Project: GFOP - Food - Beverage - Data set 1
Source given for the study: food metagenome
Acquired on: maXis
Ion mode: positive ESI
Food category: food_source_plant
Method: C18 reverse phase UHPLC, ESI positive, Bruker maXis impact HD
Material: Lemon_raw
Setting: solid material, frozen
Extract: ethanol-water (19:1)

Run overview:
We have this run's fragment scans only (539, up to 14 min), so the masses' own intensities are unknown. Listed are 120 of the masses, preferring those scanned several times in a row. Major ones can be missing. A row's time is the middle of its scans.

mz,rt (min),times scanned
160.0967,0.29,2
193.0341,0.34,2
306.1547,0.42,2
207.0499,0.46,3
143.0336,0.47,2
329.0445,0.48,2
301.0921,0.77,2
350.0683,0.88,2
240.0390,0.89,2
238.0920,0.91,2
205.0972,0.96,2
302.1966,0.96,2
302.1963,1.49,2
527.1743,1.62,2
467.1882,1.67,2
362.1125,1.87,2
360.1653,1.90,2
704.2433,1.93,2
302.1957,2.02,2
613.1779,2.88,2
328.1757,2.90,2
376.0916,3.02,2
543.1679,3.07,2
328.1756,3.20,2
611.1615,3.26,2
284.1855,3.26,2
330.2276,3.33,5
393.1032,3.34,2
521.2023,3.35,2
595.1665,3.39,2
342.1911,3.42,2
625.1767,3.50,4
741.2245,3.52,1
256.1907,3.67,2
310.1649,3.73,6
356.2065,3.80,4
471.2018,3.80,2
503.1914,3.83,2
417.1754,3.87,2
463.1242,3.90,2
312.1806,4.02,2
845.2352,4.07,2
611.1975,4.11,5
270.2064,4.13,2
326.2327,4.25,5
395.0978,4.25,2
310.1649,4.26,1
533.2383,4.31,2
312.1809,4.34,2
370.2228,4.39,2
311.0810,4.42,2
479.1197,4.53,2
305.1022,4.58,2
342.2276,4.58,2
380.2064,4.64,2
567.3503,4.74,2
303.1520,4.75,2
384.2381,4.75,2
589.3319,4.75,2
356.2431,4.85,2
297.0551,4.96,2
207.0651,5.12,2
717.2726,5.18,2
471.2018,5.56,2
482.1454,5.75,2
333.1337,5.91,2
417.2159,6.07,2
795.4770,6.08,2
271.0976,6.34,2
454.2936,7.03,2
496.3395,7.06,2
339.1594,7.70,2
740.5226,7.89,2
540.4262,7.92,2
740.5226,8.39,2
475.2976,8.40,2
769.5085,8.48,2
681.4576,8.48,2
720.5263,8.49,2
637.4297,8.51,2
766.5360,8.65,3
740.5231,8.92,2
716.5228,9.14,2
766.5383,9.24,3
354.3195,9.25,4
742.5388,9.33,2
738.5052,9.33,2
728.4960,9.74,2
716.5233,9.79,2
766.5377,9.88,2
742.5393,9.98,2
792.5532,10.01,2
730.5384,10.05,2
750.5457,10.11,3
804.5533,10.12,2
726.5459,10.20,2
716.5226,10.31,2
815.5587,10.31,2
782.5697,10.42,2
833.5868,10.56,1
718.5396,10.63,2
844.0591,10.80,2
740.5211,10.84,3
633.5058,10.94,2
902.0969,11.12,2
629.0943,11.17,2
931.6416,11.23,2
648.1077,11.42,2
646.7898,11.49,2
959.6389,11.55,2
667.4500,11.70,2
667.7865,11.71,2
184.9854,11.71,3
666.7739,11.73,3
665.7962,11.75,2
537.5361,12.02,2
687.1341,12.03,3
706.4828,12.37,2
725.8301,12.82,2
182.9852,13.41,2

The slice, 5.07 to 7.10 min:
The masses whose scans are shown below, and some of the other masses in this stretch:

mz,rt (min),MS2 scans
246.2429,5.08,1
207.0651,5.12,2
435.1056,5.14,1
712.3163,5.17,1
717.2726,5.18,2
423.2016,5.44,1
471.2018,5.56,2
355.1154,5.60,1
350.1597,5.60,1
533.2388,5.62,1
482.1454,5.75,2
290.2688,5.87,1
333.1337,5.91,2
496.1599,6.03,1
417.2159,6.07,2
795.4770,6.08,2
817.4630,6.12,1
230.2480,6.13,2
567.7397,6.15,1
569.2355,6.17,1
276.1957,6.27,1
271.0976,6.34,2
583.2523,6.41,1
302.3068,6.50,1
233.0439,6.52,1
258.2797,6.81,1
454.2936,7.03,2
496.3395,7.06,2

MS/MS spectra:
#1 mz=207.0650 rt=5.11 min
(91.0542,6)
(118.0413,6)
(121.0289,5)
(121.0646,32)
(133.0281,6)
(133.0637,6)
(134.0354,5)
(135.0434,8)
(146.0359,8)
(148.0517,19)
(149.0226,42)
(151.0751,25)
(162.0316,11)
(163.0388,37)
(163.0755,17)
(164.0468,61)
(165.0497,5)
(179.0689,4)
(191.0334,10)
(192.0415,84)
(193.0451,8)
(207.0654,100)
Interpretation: Putatively Citropten (C11H10O4, [M+H]+): COc1cc(OC)c2ccc(=O)oc2c1. Class: Phenylpropanoids and polyketides / Coumarins and derivatives.
Fragment ions: 91.0542 = C7H7+; 121.0646 = C8H9O+; 133.0281 = C8H5O2+; 133.0637 = C9H9O+; 135.0434 = C8H7O2+; 148.0517 = C9H8O2+•; 149.0226 = C8H5O3+; 151.0751 = C9H11O2+; 162.0316 = C9H6O3+•; 163.0388 = C9H7O3+; 163.0755 = C10H11O2+; 164.0468 = C9H8O3+•; 191.0334 = C10H7O4+; 192.0415 = C10H8O4+•; 207.0654 = C11H11O4+ (precursor)

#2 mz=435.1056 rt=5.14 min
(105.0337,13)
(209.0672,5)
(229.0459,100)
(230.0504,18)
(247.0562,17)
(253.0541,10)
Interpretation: Comes out with scan 1, and the two masses fit one molecule, C11H10O4, as [M+H]+ there and [2M+Na]+ here. That would make the ion C22H20NaO8+.

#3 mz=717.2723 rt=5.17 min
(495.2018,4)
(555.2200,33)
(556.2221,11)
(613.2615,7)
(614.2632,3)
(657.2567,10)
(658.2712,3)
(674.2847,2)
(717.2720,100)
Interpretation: Likely formula C34H46O15 ([M+Na]+, ion C34H46NaO15+). (p = 0.98).
Fragment ions: 495.2018 = C28H31O8+; 555.2200 = C28H36NaO10+; 717.2720 = C34H46NaO15+ (precursor)
Candidates for C34H46O15 [M+Na]+, with the chance of each: Nomilin glucoside, CC(=O)OC1CC(=O)OC(C)(C)C2CC(=O)C3(C)C(CCC(C)(C(OC4OC(CO)C(O)C(O)C4O)c4ccoc4)C34OC4C(=O)O)C12C (0.23); CC(=O)OC(CC(=O)O)C1(C)C(C(C)(C)OC2OC(CO)C(O)C(O)C2O)CC(=O)C2(C)C1CCC1(C)C(c3ccoc3)OC(=O)C3OC312 (0.04); not listed (0.73)

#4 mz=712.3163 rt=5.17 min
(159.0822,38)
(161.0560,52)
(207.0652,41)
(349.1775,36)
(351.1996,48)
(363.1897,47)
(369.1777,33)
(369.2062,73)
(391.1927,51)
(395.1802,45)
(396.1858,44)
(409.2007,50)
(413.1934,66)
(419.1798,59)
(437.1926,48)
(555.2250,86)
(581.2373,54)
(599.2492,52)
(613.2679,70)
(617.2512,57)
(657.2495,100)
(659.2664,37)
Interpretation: Comes out with scan 3, and the two masses fit one molecule, C34H46O15, as [M+Na]+ there and [M+NH4]+ here. The ion is then C34H50NO15+.

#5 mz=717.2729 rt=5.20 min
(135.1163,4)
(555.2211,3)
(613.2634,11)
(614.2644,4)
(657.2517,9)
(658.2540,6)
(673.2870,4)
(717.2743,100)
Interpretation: Best ion formula, uncertain: C34H46NaO15+. (p = 0.62).
Fragment ions: 135.1163 = C10H15+; 657.2517 = C32H42NaO13+; 717.2743 = C34H46NaO15+ (precursor)
Candidates for C34H46O15 [M+Na]+, with the chance of each: Nomilin glucoside, CC(=O)OC1CC(=O)OC(C)(C)C2CC(=O)C3(C)C(CCC(C)(C(OC4OC(CO)C(O)C(O)C4O)c4ccoc4)C34OC4C(=O)O)C12C (0.44); not listed (0.56)

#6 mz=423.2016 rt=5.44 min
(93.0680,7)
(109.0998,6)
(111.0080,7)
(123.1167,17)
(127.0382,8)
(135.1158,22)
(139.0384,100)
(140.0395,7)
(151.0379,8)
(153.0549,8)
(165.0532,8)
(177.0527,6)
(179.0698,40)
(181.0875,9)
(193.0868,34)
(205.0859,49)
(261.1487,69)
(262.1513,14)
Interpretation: Ion formula C22H31O8+; adduct and structure open. (p = 0.97).
Fragment ions: 111.0080 = C5H3O3+; 123.1167 = C9H15+; 127.0382 = C6H7O3+; 135.1158 = C10H15+; 139.0384 = C7H7O3+; 151.0379 = C8H7O3+; 153.0549 = C8H9O3+; 179.0698 = C10H11O3+; 205.0859 = C12H13O3+; 261.1487 = C16H21O3+

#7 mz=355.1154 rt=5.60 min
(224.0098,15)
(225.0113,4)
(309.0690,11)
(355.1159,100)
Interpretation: Ion formula C18H20NaO6+; adduct and structure open. This ion alone may not settle the call.

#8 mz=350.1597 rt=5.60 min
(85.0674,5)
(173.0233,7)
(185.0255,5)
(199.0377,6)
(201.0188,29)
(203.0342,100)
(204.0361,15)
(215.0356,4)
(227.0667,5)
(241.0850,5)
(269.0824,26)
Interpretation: Tentatively CCOC(C)(C)C(O)COc1c2occc2cc2ccc(=O)oc12 (C18H20O6, [M+NH4]+). (p = 0.57). Likely class: Coumarins and derivatives.
Fragment ions: 203.0342 = C11H7O4+; 241.0850 = C15H13O3+
Candidates for C18H20O6 [M+NH4]+, with the chance of each: CCOC(C)(C)C(O)COc1c2occc2cc2ccc(=O)oc12 (0.57); not listed (0.43)

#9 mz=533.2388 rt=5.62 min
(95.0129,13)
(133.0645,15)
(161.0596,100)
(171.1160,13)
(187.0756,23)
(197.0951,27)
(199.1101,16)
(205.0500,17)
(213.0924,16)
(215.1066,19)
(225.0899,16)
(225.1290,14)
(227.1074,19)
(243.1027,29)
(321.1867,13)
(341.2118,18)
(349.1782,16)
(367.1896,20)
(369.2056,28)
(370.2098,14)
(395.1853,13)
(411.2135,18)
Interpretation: [M+H]+ of C28H36O10; a weak lead is Nomilinic acid, CC(=O)OC(CC(=O)O)C1(C)C(C(C)(C)O)CC(=O)C2(C)C1CCC1(C)C(c3ccoc3)OC(=O)C3OC312 or something close to it. (p = 0.51).
Fragment ions: 95.0129 = C5H3O2+; 133.0645 = C9H9O+; 161.0596 = C10H9O2+; 171.1160 = C13H15+; 187.0756 = C12H11O2+; 197.0951 = C14H13O+; 205.0500 = C11H9O4+; 215.1066 = C14H15O2+; 225.0899 = C15H13O2+; 227.1074 = C15H15O2+; 341.2118 = C22H29O3+; 349.1782 = C23H25O3+; 367.1896 = C23H27O4+; 369.2056 = C23H29O4+; 395.1853 = C24H27O5+
Candidates for C28H36O10 [M+H]+, with the chance of each: Nomilinic acid, CC(=O)OC(CC(=O)O)C1(C)C(C(C)(C)O)CC(=O)C2(C)C1CCC1(C)C(c3ccoc3)OC(=O)C3OC312 (0.30); CC(=O)OC(C)(C)C1C(=O)CC2(C)C(CCC3(C)C(c4ccoc4)OC(=O)C4OC432)C1(C)C(O)CC(=O)O (0.06); CC(=O)OC1CC2C(C)(C)OC(=O)CC(O)C2(C)C2C(O)CC3(C)C(c4ccoc4)OC(=O)C4OC43C12C (0.05); not listed (0.59)

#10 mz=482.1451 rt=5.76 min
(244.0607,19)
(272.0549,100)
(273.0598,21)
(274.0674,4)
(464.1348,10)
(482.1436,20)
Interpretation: Ion formula C25H24NO9+; adduct and structure open. (p = 0.98). Likely class: Benzodioxanes.
Fragment ions: 244.0607 = C13H10NO4+; 272.0549 = C14H10NO5+; 464.1348 = C25H22NO8+; 482.1436 = C25H24NO9+ (precursor)

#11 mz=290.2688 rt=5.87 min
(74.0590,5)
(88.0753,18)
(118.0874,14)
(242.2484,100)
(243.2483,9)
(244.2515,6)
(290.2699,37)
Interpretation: Likely formula C16H35NO3 ([M+H]+, ion C16H36NO3+). (p = 0.81). Likely class: Organonitrogen compounds.
Fragment ions: 88.0753 = C4H10NO+; 242.2484 = C15H32NO+; 290.2699 = C16H36NO3+ (precursor)
Candidates for C16H35NO3 [M+H]+, with the chance of each: N,N-bis(2-hydroxyethyl)dodecan-1-amine oxide, CCCCCCCCCCCC[N+]([O-])(CCO)CCO (0.46); not listed (0.54)

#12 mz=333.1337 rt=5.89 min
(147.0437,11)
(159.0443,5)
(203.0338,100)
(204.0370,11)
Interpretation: Likely formula C18H20O6 ([M+H]+, ion C18H21O6+). (p = 0.99). Likely class: Coumarins and derivatives.
Fragment ions: 147.0437 = C9H7O2+; 159.0443 = C10H7O2+; 203.0338 = C11H7O4+

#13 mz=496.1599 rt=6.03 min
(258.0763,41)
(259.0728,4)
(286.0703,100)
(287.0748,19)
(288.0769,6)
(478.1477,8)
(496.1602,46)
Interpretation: Likely formula C26H25NO9 ([M+H]+, ion C26H26NO9+). (p = 0.78).
Fragment ions: 258.0763 = C14H12NO4+; 286.0703 = C15H12NO5+; 478.1477 = C26H24NO8+; 496.1602 = C26H26NO9+ (precursor)
Candidates for C26H25NO9 [M+H]+, with the chance of each: COc1cc(O)c2c(=O)c3ccc4c(c3n(C)c2c1)OC(CO)C(c1cc(OC)c(O)c(OC)c1)O4 (in silico) (0.14); not listed (0.86)

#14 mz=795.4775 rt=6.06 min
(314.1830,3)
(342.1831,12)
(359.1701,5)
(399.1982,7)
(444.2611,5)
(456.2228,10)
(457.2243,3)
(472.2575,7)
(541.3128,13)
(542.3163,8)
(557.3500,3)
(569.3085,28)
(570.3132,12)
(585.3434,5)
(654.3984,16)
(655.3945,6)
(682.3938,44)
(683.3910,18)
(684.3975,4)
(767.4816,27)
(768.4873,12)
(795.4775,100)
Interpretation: Likely formula C41H62N8O8 ([M+H]+, ion C41H63N8O8+). (p = 0.99). Likely class: Carboxylic acids and derivatives.
Fragment ions: 314.1830 = C13H24N5O4+; 399.1982 = C16H27N6O6+; 444.2611 = C23H34N5O4+; 456.2228 = C23H30N5O5+; 541.3128 = C28H41N6O5+; 683.3910 = C39H51N6O5+; 767.4816 = C40H63N8O7+; 795.4775 = C41H63N8O8+ (precursor)
Candidates for C41H62N8O8 [M+H]+, with the chance of each: CC(C)CC1N=C(O)C(CC(C)C)N=C(O)C(CC(C)C)N=C(O)CN=C(O)CN=C(O)C(Cc2ccccc2)N=C(O)C2CCCN2C(=O)C2CCCN2C1=O (0.20); CCC(C)C1N=C(O)C(CC(C)C)N=C(O)C(CC(C)C)N=C(O)CN=C(O)CN=C(O)C(Cc2ccccc2)N=C(O)C2CCCN2C(=O)C2CCCN2C1=O (in silico) (0.05); CCC(C)C1N=C(O)C(CC(C)C)N=C(O)CN=C(O)CN=C(O)C(Cc2ccccc2)N=C(O)C2CCCN2C(=O)C2CCCN2C(=O)C(CC(C)C)N=C1O (in silico) (0.05); CCC(C)C1N=C(O)CN=C(O)CN=C(O)C(Cc2ccccc2)N=C(O)C2CCCN2C(=O)C2CCCN2C(=O)C(CC(C)C)N=C(O)C(CC(C)C)N=C1O (in silico) (0.03); not listed (0.67)

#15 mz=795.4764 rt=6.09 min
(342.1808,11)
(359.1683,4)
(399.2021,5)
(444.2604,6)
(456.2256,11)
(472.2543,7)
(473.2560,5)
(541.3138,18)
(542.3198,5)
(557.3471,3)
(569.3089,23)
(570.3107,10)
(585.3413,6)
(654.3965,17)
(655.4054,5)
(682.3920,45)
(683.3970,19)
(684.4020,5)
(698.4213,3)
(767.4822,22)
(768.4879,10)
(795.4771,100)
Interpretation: Likely formula C41H62N8O8 ([M+H]+, ion C41H63N8O8+). (p = 0.99). Likely class: Carboxylic acids and derivatives.
Fragment ions: 342.1808 = C19H24N3O3+; 472.2543 = C24H34N5O5+; 654.3965 = C34H52N7O6+; 655.4054 = C36H55N4O7+; 682.3920 = C35H52N7O7+; 698.4213 = C36H56N7O7+; 767.4822 = C40H63N8O7+; 795.4771 = C41H63N8O8+ (precursor)
Candidates for C41H62N8O8 [M+H]+, with the chance of each: CC(C)CC1N=C(O)C(CC(C)C)N=C(O)C(CC(C)C)N=C(O)CN=C(O)CN=C(O)C(Cc2ccccc2)N=C(O)C2CCCN2C(=O)C2CCCN2C1=O (0.20); CCC(C)C1N=C(O)C(CC(C)C)N=C(O)C(CC(C)C)N=C(O)CN=C(O)CN=C(O)C(Cc2ccccc2)N=C(O)C2CCCN2C(=O)C2CCCN2C1=O (in silico) (0.05); CCC(C)C1N=C(O)C(CC(C)C)N=C(O)CN=C(O)CN=C(O)C(Cc2ccccc2)N=C(O)C2CCCN2C(=O)C2CCCN2C(=O)C(CC(C)C)N=C1O (in silico) (0.05); CCC(C)C1N=C(O)CN=C(O)CN=C(O)C(Cc2ccccc2)N=C(O)C2CCCN2C(=O)C2CCCN2C(=O)C(CC(C)C)N=C(O)C(CC(C)C)N=C1O (in silico) (0.03); not listed (0.67)

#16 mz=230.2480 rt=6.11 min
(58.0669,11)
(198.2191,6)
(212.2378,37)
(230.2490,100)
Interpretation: Likely formula C14H31NO ([M+H]+, ion C14H32NO+). (p = 0.89).
Fragment ions: 212.2378 = C14H30N+; 230.2490 = C14H32NO+ (precursor)
Candidates for C14H31NO [M+H]+, with the chance of each: 12-(dimethylamino)dodecan-6-ol, CCCCCC(O)CCCCCCN(C)C (0.12); CCCCCCCCC(CN(C)C)C(C)O (in silico) (0.09); 1-(dimethylamino)dodecan-2-ol, CCCCCCCCCCC(O)CN(C)C (0.03); not listed (0.76)

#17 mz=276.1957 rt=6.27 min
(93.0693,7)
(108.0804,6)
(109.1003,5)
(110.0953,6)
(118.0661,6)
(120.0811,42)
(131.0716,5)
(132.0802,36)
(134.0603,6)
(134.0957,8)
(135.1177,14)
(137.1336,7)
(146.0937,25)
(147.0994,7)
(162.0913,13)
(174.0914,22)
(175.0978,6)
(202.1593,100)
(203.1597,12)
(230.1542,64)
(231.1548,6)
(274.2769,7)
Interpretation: Ion formula C17H26NO2+; adduct and structure open. (p = 0.99).
Fragment ions: 93.0693 = C7H9+; 108.0804 = C7H10N+; 109.1003 = C8H13+; 120.0811 = C8H10N+; 132.0802 = C9H10N+; 134.0603 = C8H8NO+; 134.0957 = C9H12N+; 162.0913 = C10H12NO+; 174.0914 = C11H12NO+; 202.1593 = C14H20N+; 230.1542 = C15H20NO+

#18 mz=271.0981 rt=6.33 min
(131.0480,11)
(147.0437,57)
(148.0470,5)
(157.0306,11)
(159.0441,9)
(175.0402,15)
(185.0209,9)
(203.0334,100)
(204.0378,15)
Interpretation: Ion formula C16H15O4+; adduct and structure open. (p = 1.00). Likely class: Coumarins and derivatives.
Fragment ions: 147.0437 = C9H7O2+; 159.0441 = C10H7O2+; 203.0334 = C11H7O4+

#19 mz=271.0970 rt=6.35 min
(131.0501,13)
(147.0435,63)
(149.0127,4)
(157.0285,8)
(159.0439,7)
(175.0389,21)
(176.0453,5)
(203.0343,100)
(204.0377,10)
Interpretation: Putatively Imperatorin (C16H14O4, [M+H]+): CC(C)=CCOc1c2occc2cc2ccc(=O)oc12 Could also be isoimperatorin (CC(C)=CCOc1c2ccoc2cc2oc(=O)ccc12). Compound class: Coumarins and derivatives.
Fragment ions: 147.0435 = C9H7O2+; 159.0439 = C10H7O2+; 175.0389 = C10H7O3+; 203.0343 = C11H7O4+

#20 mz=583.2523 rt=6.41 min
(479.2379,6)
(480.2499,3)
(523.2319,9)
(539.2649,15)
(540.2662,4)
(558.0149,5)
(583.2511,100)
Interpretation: Likely formula C30H40O10 ([M+Na]+, ion C30H40NaO10+).

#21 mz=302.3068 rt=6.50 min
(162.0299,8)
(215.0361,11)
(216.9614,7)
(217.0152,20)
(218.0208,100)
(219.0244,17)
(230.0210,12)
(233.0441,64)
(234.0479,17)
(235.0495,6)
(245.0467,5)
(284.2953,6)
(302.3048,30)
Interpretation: Best ion formula, uncertain: C18H40NO2+. A better scan would help confirm this. Much of the strong signal is not assigned to this ion.

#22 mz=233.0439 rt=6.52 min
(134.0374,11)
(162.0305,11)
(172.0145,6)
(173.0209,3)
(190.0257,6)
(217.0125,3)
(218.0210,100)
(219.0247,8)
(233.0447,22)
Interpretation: Likely formula C12H8O5 ([M+H]+, ion C12H9O5+). (p = 0.99). Likely class: Coumarins and derivatives.
Fragment ions: 162.0305 = C9H6O3+•; 218.0210 = C11H6O5+•; 233.0447 = C12H9O5+ (precursor)
Candidates for C12H8O5 [M+H]+, with the chance of each: 8-Hydroxybergapten, COc1c2ccoc2c(O)c2oc(=O)ccc12 (0.05); 5-Hydroxyxanthotoxin, COc1c2occc2c(O)c2ccc(=O)oc12 (0.05); 6-hydroxy-5-methoxyfuro[2,3-h]chromen-2-one, COc1c(O)c2occc2c2oc(=O)ccc12 (in silico) (0.03); not listed (0.87)

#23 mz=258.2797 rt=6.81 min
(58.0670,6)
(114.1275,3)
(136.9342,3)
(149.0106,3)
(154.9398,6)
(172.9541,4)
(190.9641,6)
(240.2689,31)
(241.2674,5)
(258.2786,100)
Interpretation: Likely formula C16H35NO ([M+H]+, ion C16H36NO+). (p = 0.92).
Fragment ions: 114.1275 = C7H16N+; 240.2689 = C16H34N+; 258.2786 = C16H36NO+ (precursor)

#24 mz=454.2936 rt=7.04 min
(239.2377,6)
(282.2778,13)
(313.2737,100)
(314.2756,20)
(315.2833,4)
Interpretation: Fragments are those of a lysophosphatidylethanolamine. Mass fits LPE 16:0, C21H44NO7P, as [M+H]+.
Fragment ions: 239.2377 = C16H31O+; 282.2778 = C18H36NO+; 313.2737 = C19H37O3+

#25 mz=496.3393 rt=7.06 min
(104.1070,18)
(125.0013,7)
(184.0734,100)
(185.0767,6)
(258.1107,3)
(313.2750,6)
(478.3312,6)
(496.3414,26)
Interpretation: Level 3: LPC 16:0 | C24H50NO7P | [M+H]+.
Fragment ions: 104.1070 = C5H14NO+; 184.0734 = C5H15NO4P+; 496.3414 = C24H51NO7P+ (precursor)

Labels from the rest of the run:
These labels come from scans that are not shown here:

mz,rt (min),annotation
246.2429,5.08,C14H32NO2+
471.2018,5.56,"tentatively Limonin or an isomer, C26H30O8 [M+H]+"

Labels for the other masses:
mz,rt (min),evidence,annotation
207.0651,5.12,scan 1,"putatively Citropten, C11H10O4 [M+H]+"
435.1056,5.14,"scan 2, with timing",probably [2M+Na]+ of the molecule that gives 207.0651 (putatively Citropten)
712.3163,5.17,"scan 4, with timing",probably [M+NH4]+ of the molecule that gives 717.2726 (C34H46O15)
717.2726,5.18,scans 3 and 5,probably C34H46O15 [M+Na]+
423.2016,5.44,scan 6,C22H31O8+
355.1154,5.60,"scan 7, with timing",probably [M+Na]+ of the molecule that gives 350.1597 (tentatively CCOC(C)(C)C(O)COc1c2occc2cc2ccc(=O)oc12)
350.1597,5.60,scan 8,"tentatively CCOC(C)(C)C(O)COc1c2occc2cc2ccc(=O)oc12, C18H20O6 [M+NH4]+"
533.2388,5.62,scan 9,"tentatively Nomilinic acid or an isomer, C28H36O10 [M+H]+"
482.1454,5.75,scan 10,C25H24NO9+
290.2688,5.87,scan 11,probably C16H35NO3 [M+H]+
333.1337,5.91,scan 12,probably C18H20O6 [M+H]+
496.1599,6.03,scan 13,probably C26H25NO9 [M+H]+
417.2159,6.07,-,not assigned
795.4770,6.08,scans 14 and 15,probably C41H62N8O8 [M+H]+
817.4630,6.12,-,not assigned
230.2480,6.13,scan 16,probably C14H31NO [M+H]+
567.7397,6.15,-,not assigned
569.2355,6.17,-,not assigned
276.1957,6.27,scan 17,C17H26NO2+
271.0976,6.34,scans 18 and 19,"putatively Imperatorin or an isomer, C16H14O4 [M+H]+"
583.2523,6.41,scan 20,probably C30H40O10 [M+Na]+
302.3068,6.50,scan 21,tentatively C18H40NO2+ (the spectrum may be mixed)
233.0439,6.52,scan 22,probably C12H8O5 [M+H]+
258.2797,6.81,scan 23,probably C16H35NO [M+H]+
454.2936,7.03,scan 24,"LPE 16:0, C21H44NO7P [M+H]+"
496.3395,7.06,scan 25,"LPC 16:0, C24H50NO7P [M+H]+"

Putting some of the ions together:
- At 5.12 min, 2 masses probably come from one molecule, putatively Citropten (C11H10O4): 207.0651 [M+H]+ and 435.1056 [2M+Na]+.
- At 5.18 min, 2 masses probably come from one molecule, C34H46O15: 717.2726 [M+Na]+ and 712.3163 [M+NH4]+.
- At 5.60 min, 2 masses probably come from one molecule, tentatively CCOC(C)(C)C(O)COc1c2occc2cc2ccc(=O)oc12 (C18H20O6): 350.1597 [M+NH4]+ and 355.1154 [M+Na]+.